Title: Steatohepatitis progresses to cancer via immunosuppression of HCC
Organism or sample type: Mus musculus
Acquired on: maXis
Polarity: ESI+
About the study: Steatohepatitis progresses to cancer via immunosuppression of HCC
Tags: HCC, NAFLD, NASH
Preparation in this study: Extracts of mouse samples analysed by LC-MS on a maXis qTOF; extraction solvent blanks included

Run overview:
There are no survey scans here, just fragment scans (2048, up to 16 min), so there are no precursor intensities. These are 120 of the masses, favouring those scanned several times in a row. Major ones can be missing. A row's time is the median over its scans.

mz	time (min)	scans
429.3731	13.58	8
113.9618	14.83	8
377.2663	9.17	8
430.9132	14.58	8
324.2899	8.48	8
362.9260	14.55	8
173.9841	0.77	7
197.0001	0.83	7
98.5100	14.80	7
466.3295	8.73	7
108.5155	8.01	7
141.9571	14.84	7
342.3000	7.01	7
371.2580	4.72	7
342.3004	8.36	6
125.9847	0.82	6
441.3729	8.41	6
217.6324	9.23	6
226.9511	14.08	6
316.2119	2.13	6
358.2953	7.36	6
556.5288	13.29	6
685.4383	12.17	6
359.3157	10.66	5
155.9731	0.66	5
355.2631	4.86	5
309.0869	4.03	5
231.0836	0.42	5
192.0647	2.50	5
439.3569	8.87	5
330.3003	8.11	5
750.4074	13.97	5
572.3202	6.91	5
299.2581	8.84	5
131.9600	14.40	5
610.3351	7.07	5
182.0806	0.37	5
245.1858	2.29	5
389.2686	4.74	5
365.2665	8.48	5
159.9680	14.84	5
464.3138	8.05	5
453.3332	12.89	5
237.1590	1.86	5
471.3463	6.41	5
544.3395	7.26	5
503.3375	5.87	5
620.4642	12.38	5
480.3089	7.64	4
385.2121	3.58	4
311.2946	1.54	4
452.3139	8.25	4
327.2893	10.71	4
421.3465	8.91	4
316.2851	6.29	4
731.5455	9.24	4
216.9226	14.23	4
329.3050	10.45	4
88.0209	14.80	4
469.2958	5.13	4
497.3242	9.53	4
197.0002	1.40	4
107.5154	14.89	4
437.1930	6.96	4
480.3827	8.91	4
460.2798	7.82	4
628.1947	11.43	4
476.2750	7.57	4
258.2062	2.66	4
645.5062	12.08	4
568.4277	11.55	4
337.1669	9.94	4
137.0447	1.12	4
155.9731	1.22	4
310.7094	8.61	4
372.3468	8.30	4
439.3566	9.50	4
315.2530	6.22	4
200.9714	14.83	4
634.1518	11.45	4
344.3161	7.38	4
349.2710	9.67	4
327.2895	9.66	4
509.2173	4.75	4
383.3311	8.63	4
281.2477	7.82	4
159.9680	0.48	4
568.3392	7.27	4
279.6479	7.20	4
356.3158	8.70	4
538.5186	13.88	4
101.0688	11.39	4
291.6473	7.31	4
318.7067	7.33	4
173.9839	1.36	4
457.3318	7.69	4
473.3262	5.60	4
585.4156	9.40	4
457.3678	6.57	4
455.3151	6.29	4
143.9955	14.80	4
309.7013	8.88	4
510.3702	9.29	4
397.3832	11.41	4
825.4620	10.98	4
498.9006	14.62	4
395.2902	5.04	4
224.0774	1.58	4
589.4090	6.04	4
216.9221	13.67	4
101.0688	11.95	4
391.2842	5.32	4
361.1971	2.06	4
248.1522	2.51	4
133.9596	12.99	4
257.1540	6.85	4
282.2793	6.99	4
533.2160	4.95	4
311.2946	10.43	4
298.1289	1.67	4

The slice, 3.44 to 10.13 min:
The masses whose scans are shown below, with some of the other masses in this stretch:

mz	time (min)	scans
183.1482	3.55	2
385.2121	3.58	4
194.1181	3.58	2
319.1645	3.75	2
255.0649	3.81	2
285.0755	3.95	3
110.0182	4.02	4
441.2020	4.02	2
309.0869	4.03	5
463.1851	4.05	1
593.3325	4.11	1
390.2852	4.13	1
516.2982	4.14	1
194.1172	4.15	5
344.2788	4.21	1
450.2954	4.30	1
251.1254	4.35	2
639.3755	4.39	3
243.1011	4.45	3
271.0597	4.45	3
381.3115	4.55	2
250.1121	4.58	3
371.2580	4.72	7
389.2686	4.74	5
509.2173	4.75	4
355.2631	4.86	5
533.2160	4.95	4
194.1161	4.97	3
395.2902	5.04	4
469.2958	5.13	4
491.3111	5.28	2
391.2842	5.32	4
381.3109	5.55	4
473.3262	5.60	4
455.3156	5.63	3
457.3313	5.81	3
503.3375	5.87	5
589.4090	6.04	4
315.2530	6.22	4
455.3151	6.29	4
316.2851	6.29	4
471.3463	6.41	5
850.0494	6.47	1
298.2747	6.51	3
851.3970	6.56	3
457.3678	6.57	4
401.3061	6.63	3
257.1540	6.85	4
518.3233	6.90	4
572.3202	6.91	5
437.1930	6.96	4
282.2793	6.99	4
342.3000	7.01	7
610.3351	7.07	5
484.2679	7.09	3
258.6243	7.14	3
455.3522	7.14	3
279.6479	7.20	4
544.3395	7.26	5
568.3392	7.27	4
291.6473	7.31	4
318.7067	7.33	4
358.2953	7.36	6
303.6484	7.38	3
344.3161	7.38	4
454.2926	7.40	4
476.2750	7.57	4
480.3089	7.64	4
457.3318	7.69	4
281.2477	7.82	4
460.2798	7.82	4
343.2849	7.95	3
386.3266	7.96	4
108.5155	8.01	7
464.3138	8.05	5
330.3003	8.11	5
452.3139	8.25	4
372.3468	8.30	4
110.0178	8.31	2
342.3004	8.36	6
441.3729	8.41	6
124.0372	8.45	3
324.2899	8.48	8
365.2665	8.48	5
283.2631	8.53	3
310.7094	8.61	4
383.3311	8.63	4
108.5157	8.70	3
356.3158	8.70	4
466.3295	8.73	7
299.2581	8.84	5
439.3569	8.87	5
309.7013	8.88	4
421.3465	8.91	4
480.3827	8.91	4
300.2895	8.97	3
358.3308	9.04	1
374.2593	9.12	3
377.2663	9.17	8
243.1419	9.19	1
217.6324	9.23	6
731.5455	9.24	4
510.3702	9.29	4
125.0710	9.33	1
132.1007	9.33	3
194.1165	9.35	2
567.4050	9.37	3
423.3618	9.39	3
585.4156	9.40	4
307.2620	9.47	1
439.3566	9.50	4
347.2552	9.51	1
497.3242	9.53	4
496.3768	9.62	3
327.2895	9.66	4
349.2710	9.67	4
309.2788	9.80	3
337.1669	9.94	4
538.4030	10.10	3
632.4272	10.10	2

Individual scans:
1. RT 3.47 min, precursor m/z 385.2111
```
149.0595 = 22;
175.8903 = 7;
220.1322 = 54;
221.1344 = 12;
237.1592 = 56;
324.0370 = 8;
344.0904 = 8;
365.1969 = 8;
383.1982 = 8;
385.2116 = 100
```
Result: Tentative composition C22H29N2O4+. (p = 0.58).
Peak formulas, by exact mass:
- 385.2116: precursor
- 237.1592: C13H21N2O2+ (C9H8O2 lost)
- 220.1322: C13H18NO2+ (C9H11NO2 lost)
- 149.0595: C9H9O2+

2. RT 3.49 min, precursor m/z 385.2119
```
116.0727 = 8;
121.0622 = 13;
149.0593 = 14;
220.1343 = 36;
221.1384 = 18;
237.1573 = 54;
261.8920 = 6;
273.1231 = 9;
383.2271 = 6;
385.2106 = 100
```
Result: Tentative composition C22H29N2O4+. This scan alone may not settle the call. (p = 0.84).
Peak formulas, by exact mass:
- 385.2106: precursor
- 273.1231: C15H17N2O3+ (C7H12O lost)
- 237.1573: C13H21N2O2+ (C9H8O2 lost)
- 220.1343: C13H18NO2+ (C9H11NO2 lost)
- 149.0593: C9H9O2+
- 121.0622: C3H9N2O3+

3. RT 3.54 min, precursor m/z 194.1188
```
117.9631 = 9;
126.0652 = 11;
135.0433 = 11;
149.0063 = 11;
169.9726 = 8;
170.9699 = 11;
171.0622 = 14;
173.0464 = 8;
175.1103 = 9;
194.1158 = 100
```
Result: Tentative composition C11H16NO2+. This scan alone may not settle the call.

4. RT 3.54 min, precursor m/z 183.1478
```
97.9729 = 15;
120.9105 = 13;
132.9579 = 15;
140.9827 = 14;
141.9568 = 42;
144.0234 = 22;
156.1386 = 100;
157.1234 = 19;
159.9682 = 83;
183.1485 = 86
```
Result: Ion formula C10H19N2O+; adduct and structure open. This scan alone may not settle the call. Some main peaks are unassigned, so the spectrum may be mixed.

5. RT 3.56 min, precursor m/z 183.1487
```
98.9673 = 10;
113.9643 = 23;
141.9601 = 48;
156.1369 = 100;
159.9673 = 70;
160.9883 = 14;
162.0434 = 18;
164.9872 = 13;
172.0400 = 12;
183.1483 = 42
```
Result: Ion C10H19N2O+, likely [M+H]+ of C10H18N2O; structure open. Some main peaks are unassigned, so the spectrum may be mixed.

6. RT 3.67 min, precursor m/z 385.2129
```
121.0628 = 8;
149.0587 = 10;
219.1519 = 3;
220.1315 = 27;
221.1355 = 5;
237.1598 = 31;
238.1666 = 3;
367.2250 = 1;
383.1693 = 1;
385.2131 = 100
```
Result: Ion formula C22H29N2O4+; adduct and structure open. (p = 0.99).
Peak formulas, by exact mass:
- 237.1598: C13H21N2O2+ (C9H8O2 lost)
- 220.1315: C13H18NO2+ (C9H11NO2 lost)
- 149.0587: C9H9O2+

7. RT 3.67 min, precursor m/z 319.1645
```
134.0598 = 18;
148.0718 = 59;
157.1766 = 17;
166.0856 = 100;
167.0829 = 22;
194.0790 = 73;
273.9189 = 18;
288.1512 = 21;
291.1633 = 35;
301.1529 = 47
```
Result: Tentative composition C17H23N2O4+. This scan alone may not settle the call. (p = 0.88).
Structure candidates for C17H22N2O4 [M+H]+, most likely first:
- CCc1c(Cc2[nH]c(C(=O)O)c(C)c2CC)[nH]c(C(=O)O)c1C: 0.12
- other: 0.88
Peak formulas, by exact mass:
- 301.1529: C17H21N2O3+ (H2O lost)
- 194.0790: C10H12NO3+ (C7H11NO lost)
- 167.0829: C8H11N2O2+ (C9H12O2 lost)
- 166.0856: C9H12NO2+ (C8H11NO2 lost)
- 134.0598: C8H8NO+ (C9H15NO3 lost)

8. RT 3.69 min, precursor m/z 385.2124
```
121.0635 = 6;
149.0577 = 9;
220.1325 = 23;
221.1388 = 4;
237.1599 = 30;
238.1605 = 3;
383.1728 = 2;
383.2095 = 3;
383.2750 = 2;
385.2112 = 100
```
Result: Ion formula C22H29N2O4+; adduct and structure open. (p = 0.99).
Peak formulas, by exact mass:
- 385.2112: precursor
- 237.1599: C13H21N2O2+ (C9H8O2 lost)
- 220.1325: C13H18NO2+ (C9H11NO2 lost)
- 121.0635: C8H9O+

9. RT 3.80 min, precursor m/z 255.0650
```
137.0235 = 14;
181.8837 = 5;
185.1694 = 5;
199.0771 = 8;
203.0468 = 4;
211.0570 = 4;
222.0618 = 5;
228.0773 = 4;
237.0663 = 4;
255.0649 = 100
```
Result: Tentative composition C15H11O4+.

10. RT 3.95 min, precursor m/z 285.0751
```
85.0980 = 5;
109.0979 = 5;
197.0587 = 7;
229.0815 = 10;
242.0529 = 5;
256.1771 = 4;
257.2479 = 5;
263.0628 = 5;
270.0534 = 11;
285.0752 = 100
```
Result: Tentative composition C16H13O5+.

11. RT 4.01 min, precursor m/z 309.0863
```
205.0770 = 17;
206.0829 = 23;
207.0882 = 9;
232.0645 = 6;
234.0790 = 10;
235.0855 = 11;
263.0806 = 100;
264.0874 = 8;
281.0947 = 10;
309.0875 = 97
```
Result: Likely Flazin, O=C(O)c1cc2c([nH]c3ccccc32)c(-c2ccc(CO)o2)n1 (C17H12N2O4, [M+H]+). (p = 0.78).
Structure candidates for C17H12N2O4 [M+H]+, most likely first:
- Flazin, O=C(O)c1cc2c([nH]c3ccccc32)c(-c2ccc(CO)o2)n1: 0.78
- other: 0.22
Peak formulas, by exact mass:
- 309.0875: precursor
- 281.0947: C16H13N2O3+ (CO lost)
- 263.0806: C16H11N2O2+ (CH2O2 lost)
- 235.0855: C15H11N2O+ (C2H2O3 lost)
- 205.0770: C14H9N2+ (C3H4O4 lost)

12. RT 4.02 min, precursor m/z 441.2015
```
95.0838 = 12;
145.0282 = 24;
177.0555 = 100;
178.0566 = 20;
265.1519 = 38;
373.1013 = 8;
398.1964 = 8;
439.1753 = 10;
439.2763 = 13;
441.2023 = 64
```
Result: [M+H]+ of C24H28N2O6; best candidate, uncertain: Diferuloyl putrescine, COc1cc(C=CC(=O)NCCCCNC(=O)C=Cc2ccc(O)c(OC)c2)ccc1O. (p = 0.52). Class: Cinnamic acids and derivatives.
Structure candidates for C24H28N2O6 [M+H]+, most likely first:
- Diferuloyl putrescine, COc1cc(C=CC(=O)NCCCCNC(=O)C=Cc2ccc(O)c(OC)c2)ccc1O: 0.52
- COc1cc(C=CC(=O)N(CCCCN)C(=O)C=Cc2ccc(O)c(OC)c2)ccc1O: 0.07
- COc1ccc(C=CC(=O)NCCCCNC(=O)C=Cc2ccc(OC)c(O)c2)cc1O: 0.04
- other: 0.37
Peak formulas, by exact mass:
- 441.2023: precursor
- 398.1964: C23H28NO5+ (HNCO lost)
- 177.0555: C10H9O3+
- 145.0282: C9H5O2+
- 95.0838: C7H11+

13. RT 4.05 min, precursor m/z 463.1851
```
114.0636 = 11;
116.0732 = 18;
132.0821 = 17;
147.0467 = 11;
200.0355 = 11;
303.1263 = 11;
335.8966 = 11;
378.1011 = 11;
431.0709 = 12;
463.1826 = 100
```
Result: Elutes with scan 12, and the two masses fit one molecule, C24H28N2O6, as [M+H]+ there and [M+Na]+ here. That would make the ion C24H28N2NaO6+.

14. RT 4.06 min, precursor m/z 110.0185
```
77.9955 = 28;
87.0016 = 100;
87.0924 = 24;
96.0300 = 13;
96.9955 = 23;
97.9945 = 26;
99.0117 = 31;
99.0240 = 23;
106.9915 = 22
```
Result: Likely inorganic or metal-containing ion. This scan alone may not settle the call. (p = 0.80)

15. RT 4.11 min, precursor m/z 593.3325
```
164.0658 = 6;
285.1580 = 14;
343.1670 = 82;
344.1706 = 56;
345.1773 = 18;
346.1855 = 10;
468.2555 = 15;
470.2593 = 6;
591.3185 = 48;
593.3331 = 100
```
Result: Ion C33H45N4O6+, likely [M+H]+ of C33H44N4O6; structure open. (p = 0.83).
Structure candidates for C33H44N4O6 [M+H]+, most likely first:
- CCC1=C(C)C(=O)NC1CC1=NC(=Cc2[nH]c(CC3NC(=O)C(CC)C3C)c(C)c2CCC(=O)O)C(CCC(=O)O)=C1C (in silico): 0.12
- CCC=C(C)C(Cc1[nH]c(C=C2N=C(CC3NC(=O)C(C)=C3CC)C(C)=C2CCC(=O)O)c(CCC(=O)O)c1C)NC=O: 0.04
- other: 0.84
Peak formulas, by exact mass:
- 593.3331: precursor
- 468.2555: C31H34NO3+
- 164.0658: C4H10N3O4+

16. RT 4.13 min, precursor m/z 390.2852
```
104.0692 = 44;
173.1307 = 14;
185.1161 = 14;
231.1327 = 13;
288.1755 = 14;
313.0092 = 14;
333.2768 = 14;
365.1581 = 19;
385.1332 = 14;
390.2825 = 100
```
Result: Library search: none. Formula: undetermined. Small ions: 104.0692 C4H10NO2+.

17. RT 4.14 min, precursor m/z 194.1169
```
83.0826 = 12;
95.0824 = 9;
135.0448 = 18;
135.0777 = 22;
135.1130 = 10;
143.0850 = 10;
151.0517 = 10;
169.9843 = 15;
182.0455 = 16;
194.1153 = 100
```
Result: Tentative composition C11H16NO2+. This scan alone may not settle the call.

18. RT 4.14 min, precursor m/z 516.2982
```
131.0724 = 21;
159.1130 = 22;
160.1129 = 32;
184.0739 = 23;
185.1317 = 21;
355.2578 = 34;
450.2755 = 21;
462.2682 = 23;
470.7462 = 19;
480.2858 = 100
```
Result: Tentative composition C26H46NO7S+. Some main peaks are unassigned, so the spectrum may be mixed.

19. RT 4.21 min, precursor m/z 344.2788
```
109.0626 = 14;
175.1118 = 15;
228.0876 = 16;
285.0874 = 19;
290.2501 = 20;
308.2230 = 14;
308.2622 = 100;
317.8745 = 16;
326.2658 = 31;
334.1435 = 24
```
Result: Tentative composition C19H38NO4+. Some main peaks are unassigned, so the spectrum may be mixed.

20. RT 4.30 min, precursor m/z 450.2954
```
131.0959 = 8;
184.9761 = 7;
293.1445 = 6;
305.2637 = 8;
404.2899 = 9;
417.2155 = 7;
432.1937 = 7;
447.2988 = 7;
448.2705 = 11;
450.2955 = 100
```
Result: Tentative composition C24H40N3O5+. This scan alone may not settle the call.

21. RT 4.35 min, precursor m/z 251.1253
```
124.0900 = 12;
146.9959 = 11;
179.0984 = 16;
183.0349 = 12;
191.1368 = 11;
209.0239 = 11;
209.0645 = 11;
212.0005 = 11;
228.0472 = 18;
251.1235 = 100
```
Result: Tentative composition C12H20NaO4+. This scan alone may not settle the call.

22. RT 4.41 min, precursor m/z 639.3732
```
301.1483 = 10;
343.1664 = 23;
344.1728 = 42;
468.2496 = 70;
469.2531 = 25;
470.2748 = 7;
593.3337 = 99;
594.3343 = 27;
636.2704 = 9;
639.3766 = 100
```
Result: Ion C35H51N4O7+, likely [M+H]+ of C35H50N4O7; structure open. (p = 0.87). Class: Tetrapyrroles and derivatives. This scan alone may not settle the call.
Peak formulas, by exact mass:
- 639.3766: precursor
- 593.3337: C33H45N4O6+ (C2H6O lost)
- 468.2496: C26H34N3O5+ (C9H17NO2 lost)
- 301.1483: C12H21N4O5+

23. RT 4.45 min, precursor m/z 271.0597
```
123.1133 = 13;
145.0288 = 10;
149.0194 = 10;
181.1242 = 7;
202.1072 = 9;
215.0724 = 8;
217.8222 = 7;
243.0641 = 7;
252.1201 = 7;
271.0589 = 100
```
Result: Tentative composition C15H11O5+. This scan alone may not settle the call.

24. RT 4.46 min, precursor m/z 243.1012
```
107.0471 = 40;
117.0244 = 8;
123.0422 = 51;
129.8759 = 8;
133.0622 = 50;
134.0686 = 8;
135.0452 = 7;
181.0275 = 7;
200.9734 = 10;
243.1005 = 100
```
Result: Ion formula C15H15O3+; adduct and structure open. This scan alone may not settle the call.

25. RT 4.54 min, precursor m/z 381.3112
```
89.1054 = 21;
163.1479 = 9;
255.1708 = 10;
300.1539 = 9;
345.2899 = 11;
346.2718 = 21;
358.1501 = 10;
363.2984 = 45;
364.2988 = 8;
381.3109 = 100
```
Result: Tentative composition C22H41N2O3+. This scan alone may not settle the call.

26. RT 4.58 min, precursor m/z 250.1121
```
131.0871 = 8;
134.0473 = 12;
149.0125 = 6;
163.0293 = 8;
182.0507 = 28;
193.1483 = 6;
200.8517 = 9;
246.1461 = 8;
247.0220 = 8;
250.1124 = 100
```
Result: Tentative composition C11H16N5S+. This scan alone may not settle the call.

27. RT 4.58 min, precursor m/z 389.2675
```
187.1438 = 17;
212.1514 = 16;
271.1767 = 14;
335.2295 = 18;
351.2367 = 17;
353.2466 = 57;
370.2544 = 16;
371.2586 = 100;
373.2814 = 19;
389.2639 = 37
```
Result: Tentative composition C24H37O4+. Some main peaks are unassigned, so the spectrum may be mixed.

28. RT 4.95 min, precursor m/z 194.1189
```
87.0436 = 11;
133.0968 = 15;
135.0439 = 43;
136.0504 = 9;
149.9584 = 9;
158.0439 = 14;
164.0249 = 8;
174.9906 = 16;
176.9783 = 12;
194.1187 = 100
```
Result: Tentative composition C11H16NO2+. This scan alone may not settle the call.

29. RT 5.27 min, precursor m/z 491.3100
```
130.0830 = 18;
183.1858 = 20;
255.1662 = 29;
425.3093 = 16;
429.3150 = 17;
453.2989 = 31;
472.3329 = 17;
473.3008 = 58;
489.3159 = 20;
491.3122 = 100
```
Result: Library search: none. Formula: undetermined. Mass differences fit H2O to 473.3008.

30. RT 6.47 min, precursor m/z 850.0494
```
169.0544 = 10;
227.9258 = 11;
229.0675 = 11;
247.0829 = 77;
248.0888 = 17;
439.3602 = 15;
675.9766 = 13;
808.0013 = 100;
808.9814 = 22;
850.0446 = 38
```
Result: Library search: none. Formula: undetermined. Mass differences fit C3H6 to 808.0013.

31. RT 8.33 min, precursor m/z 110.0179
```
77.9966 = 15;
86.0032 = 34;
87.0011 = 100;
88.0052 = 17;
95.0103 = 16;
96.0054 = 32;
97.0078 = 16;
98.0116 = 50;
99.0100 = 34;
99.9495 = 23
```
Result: Likely magnesium adduct ion: MgC2H7O2Na+. (p = 0.81)

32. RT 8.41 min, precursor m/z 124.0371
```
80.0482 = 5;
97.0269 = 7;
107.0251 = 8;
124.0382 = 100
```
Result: Tentative composition C4H7NNaO2+. This scan alone may not settle the call. (p = 0.88).
Peak formulas, by exact mass:
- 124.0382: precursor
- 97.0269: C3H6NaO2+ (HCN lost)
- 80.0482: C3H7NNa+ (CO2 lost)

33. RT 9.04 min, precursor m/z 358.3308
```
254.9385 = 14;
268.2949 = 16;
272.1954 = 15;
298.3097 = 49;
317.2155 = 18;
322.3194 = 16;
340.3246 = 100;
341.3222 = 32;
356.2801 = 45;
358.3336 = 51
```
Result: Tentative composition C21H44NO3+. Some main peaks are unassigned, so the spectrum may be mixed.

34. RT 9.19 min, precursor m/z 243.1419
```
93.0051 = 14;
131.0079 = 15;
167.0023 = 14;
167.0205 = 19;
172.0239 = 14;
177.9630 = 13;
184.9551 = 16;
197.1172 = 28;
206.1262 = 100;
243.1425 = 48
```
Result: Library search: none. Formula: undetermined.

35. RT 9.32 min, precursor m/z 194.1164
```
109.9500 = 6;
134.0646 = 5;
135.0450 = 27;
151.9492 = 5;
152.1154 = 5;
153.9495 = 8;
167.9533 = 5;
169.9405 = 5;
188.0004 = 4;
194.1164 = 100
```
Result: Ion formula C11H16NO2+; adduct and structure open. This scan alone may not settle the call.

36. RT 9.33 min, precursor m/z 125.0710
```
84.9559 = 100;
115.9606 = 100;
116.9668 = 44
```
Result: Tentative composition C6H9N2O+. This scan alone may not settle the call.

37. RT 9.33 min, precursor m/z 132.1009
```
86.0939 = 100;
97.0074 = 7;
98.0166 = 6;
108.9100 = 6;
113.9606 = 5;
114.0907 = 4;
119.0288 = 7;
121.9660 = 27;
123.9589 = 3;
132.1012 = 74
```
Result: Tentative composition C6H14NO2+.

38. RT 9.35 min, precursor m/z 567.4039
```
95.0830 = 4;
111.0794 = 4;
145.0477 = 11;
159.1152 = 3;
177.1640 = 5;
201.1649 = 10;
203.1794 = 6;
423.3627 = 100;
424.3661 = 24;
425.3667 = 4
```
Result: Tentative composition C36H55O5+. (p = 0.88). Class: Prenol lipids.
Structure candidates for C36H56O6 [M+H-H2O]+, most likely first:
- CC1=C(O)C(=O)CC(OC2CC(C)(C)CC3C4=CCC5C6(C)CCC(O)C(C)(CO)C6CCC5(C)C4(C)CCC23C)O1: 0.14
- other: 0.86
Peak formulas, by exact mass:
- 423.3627: C30H47O+ (C6H8O4 lost)
- 203.1794: C15H23+
- 201.1649: C15H21+
- 177.1640: C13H21+
- 145.0477: C6H9O4+

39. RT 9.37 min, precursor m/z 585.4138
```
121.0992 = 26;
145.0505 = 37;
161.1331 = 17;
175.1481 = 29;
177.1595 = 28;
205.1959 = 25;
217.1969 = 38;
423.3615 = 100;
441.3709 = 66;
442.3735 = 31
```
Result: Tentative composition C36H57O6+. (p = 0.86).
Peak formulas, by exact mass:
- 441.3709: C30H49O2+ (C6H8O4 lost)
- 423.3615: C30H47O+ (C6H10O5 lost)
- 217.1969: C16H25+
- 205.1959: C15H25+
- 175.1481: C13H19+
- 161.1331: C12H17+
- 145.0505: C6H9O4+

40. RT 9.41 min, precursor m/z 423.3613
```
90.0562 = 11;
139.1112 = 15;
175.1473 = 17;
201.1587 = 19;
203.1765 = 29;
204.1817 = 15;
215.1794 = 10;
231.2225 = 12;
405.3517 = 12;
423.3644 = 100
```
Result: Tentative composition C30H47O+. This scan alone may not settle the call.

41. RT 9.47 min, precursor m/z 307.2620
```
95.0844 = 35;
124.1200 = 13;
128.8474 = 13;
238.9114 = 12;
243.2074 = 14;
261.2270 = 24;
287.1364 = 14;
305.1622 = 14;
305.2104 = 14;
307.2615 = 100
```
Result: Tentative composition C20H35O2+. Some main peaks are unassigned, so the spectrum may be mixed.

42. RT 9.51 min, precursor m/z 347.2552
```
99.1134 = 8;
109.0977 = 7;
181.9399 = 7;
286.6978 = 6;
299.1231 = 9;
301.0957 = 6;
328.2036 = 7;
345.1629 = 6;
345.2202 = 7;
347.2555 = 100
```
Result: Tentative composition C22H35O3+. This scan alone may not settle the call.

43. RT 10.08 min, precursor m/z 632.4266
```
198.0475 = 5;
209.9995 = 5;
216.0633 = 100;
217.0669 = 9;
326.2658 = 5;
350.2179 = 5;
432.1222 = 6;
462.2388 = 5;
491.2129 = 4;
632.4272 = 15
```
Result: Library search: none. Ranked ion formulas (unconfirmed): C33H63NO8P+ 0.11.

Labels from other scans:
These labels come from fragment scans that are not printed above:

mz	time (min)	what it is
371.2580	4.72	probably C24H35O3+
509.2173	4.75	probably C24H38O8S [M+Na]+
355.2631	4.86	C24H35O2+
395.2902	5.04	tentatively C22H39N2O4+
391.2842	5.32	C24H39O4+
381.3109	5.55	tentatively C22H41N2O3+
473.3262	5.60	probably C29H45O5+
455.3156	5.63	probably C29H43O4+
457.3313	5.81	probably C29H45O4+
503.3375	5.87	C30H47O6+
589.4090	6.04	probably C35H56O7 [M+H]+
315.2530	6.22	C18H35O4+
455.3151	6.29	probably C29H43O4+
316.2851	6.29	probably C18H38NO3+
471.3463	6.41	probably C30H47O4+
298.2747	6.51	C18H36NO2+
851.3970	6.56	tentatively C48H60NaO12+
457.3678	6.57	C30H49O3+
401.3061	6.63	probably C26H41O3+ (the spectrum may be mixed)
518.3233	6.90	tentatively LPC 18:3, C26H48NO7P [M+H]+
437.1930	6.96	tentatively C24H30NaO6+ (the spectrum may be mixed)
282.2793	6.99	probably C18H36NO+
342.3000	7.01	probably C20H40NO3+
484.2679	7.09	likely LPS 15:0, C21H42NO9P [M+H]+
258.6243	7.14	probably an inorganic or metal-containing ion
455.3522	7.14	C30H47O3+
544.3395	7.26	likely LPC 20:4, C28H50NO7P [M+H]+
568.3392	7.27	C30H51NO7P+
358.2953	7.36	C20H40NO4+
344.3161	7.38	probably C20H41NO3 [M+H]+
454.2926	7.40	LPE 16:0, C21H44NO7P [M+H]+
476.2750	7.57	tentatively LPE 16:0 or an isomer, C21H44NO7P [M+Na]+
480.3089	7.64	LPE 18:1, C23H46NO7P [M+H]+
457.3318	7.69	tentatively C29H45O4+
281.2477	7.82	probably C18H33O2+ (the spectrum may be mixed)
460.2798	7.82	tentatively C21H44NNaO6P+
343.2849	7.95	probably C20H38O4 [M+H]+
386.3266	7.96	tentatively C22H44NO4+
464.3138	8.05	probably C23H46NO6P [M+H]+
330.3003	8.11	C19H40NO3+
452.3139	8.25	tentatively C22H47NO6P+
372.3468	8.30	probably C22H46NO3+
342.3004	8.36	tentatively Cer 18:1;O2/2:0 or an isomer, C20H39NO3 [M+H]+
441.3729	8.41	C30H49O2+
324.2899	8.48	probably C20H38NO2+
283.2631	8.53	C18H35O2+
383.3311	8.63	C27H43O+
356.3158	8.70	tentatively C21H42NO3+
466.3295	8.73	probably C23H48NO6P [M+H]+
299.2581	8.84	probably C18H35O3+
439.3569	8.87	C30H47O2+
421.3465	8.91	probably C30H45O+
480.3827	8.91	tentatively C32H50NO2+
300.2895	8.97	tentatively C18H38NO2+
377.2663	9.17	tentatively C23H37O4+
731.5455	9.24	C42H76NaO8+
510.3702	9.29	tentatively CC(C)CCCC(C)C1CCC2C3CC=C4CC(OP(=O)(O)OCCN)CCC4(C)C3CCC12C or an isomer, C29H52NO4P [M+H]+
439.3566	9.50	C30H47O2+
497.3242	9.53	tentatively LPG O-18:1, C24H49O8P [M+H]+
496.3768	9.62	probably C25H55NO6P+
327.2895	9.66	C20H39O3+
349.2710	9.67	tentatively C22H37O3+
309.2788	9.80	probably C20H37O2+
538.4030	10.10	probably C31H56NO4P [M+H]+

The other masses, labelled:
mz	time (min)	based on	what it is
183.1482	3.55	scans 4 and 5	probably C10H18N2O [M+H]+ (the spectrum may be mixed)
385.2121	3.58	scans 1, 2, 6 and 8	tentatively C22H29N2O4+
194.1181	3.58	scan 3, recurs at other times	tentatively C11H16NO2+ (perhaps background, or a peak's tail)
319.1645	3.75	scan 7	tentatively C17H23N2O4+
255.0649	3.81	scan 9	tentatively C15H11O4+
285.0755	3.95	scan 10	tentatively C16H13O5+
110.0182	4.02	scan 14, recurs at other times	probably an inorganic or metal-containing ion (perhaps background, or a peak's tail)
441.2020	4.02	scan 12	tentatively Diferuloyl putrescine, C24H28N2O6 [M+H]+
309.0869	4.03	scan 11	likely Flazin, C17H12N2O4 [M+H]+
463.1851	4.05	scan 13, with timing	probably [M+Na]+ of the molecule that gives 441.2020 (tentatively Diferuloyl putrescine)
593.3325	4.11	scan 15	probably C33H44N4O6 [M+H]+
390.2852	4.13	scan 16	no label
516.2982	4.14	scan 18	tentatively C26H46NO7S+ (the spectrum may be mixed)
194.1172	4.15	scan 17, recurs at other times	tentatively C11H16NO2+ (perhaps background, or a peak's tail)
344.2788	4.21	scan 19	tentatively C19H38NO4+ (the spectrum may be mixed)
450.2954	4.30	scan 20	tentatively C24H40N3O5+
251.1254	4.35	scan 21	tentatively C12H20NaO4+
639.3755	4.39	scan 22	probably C35H50N4O7 [M+H]+
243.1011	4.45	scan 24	probably C15H15O3+
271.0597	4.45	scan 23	tentatively C15H11O5+
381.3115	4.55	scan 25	tentatively C22H41N2O3+
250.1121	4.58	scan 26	tentatively C11H16N5S+
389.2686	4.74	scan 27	tentatively C24H37O4+ (the spectrum may be mixed)
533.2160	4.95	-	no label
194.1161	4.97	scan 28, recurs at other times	tentatively C11H16NO2+ (perhaps background, or a peak's tail)
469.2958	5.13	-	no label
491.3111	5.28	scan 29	no label
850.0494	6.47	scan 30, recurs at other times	no label (perhaps background, or a peak's tail)
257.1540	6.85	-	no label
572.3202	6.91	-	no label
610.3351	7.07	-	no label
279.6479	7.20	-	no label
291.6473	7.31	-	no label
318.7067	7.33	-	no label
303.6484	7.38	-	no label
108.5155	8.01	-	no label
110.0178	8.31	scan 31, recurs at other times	probably a magnesium adduct ion (perhaps background, or a peak's tail)
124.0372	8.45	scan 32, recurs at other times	tentatively C4H7NNaO2+ (perhaps background, or a peak's tail)
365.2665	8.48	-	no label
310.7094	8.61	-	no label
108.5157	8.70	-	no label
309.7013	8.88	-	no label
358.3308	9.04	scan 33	tentatively C21H44NO3+ (the spectrum may be mixed)
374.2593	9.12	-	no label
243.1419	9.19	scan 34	no label
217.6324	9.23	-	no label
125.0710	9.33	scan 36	tentatively C6H9N2O+
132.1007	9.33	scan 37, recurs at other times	tentatively C6H14NO2+ (perhaps background, or a peak's tail)
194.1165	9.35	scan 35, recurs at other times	probably C11H16NO2+ (perhaps background, or a peak's tail)
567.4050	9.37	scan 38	tentatively C36H55O5+
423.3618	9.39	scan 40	tentatively C30H47O+
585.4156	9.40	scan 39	tentatively C36H57O6+
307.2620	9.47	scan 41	tentatively C20H35O2+ (the spectrum may be mixed)
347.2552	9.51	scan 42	tentatively C22H35O3+
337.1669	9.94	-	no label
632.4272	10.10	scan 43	no label

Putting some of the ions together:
- At 4.02 min, 2 masses probably come from one molecule, tentatively Diferuloyl putrescine (C24H28N2O6): 441.2020 [M+H]+ and 463.1851 [M+Na]+.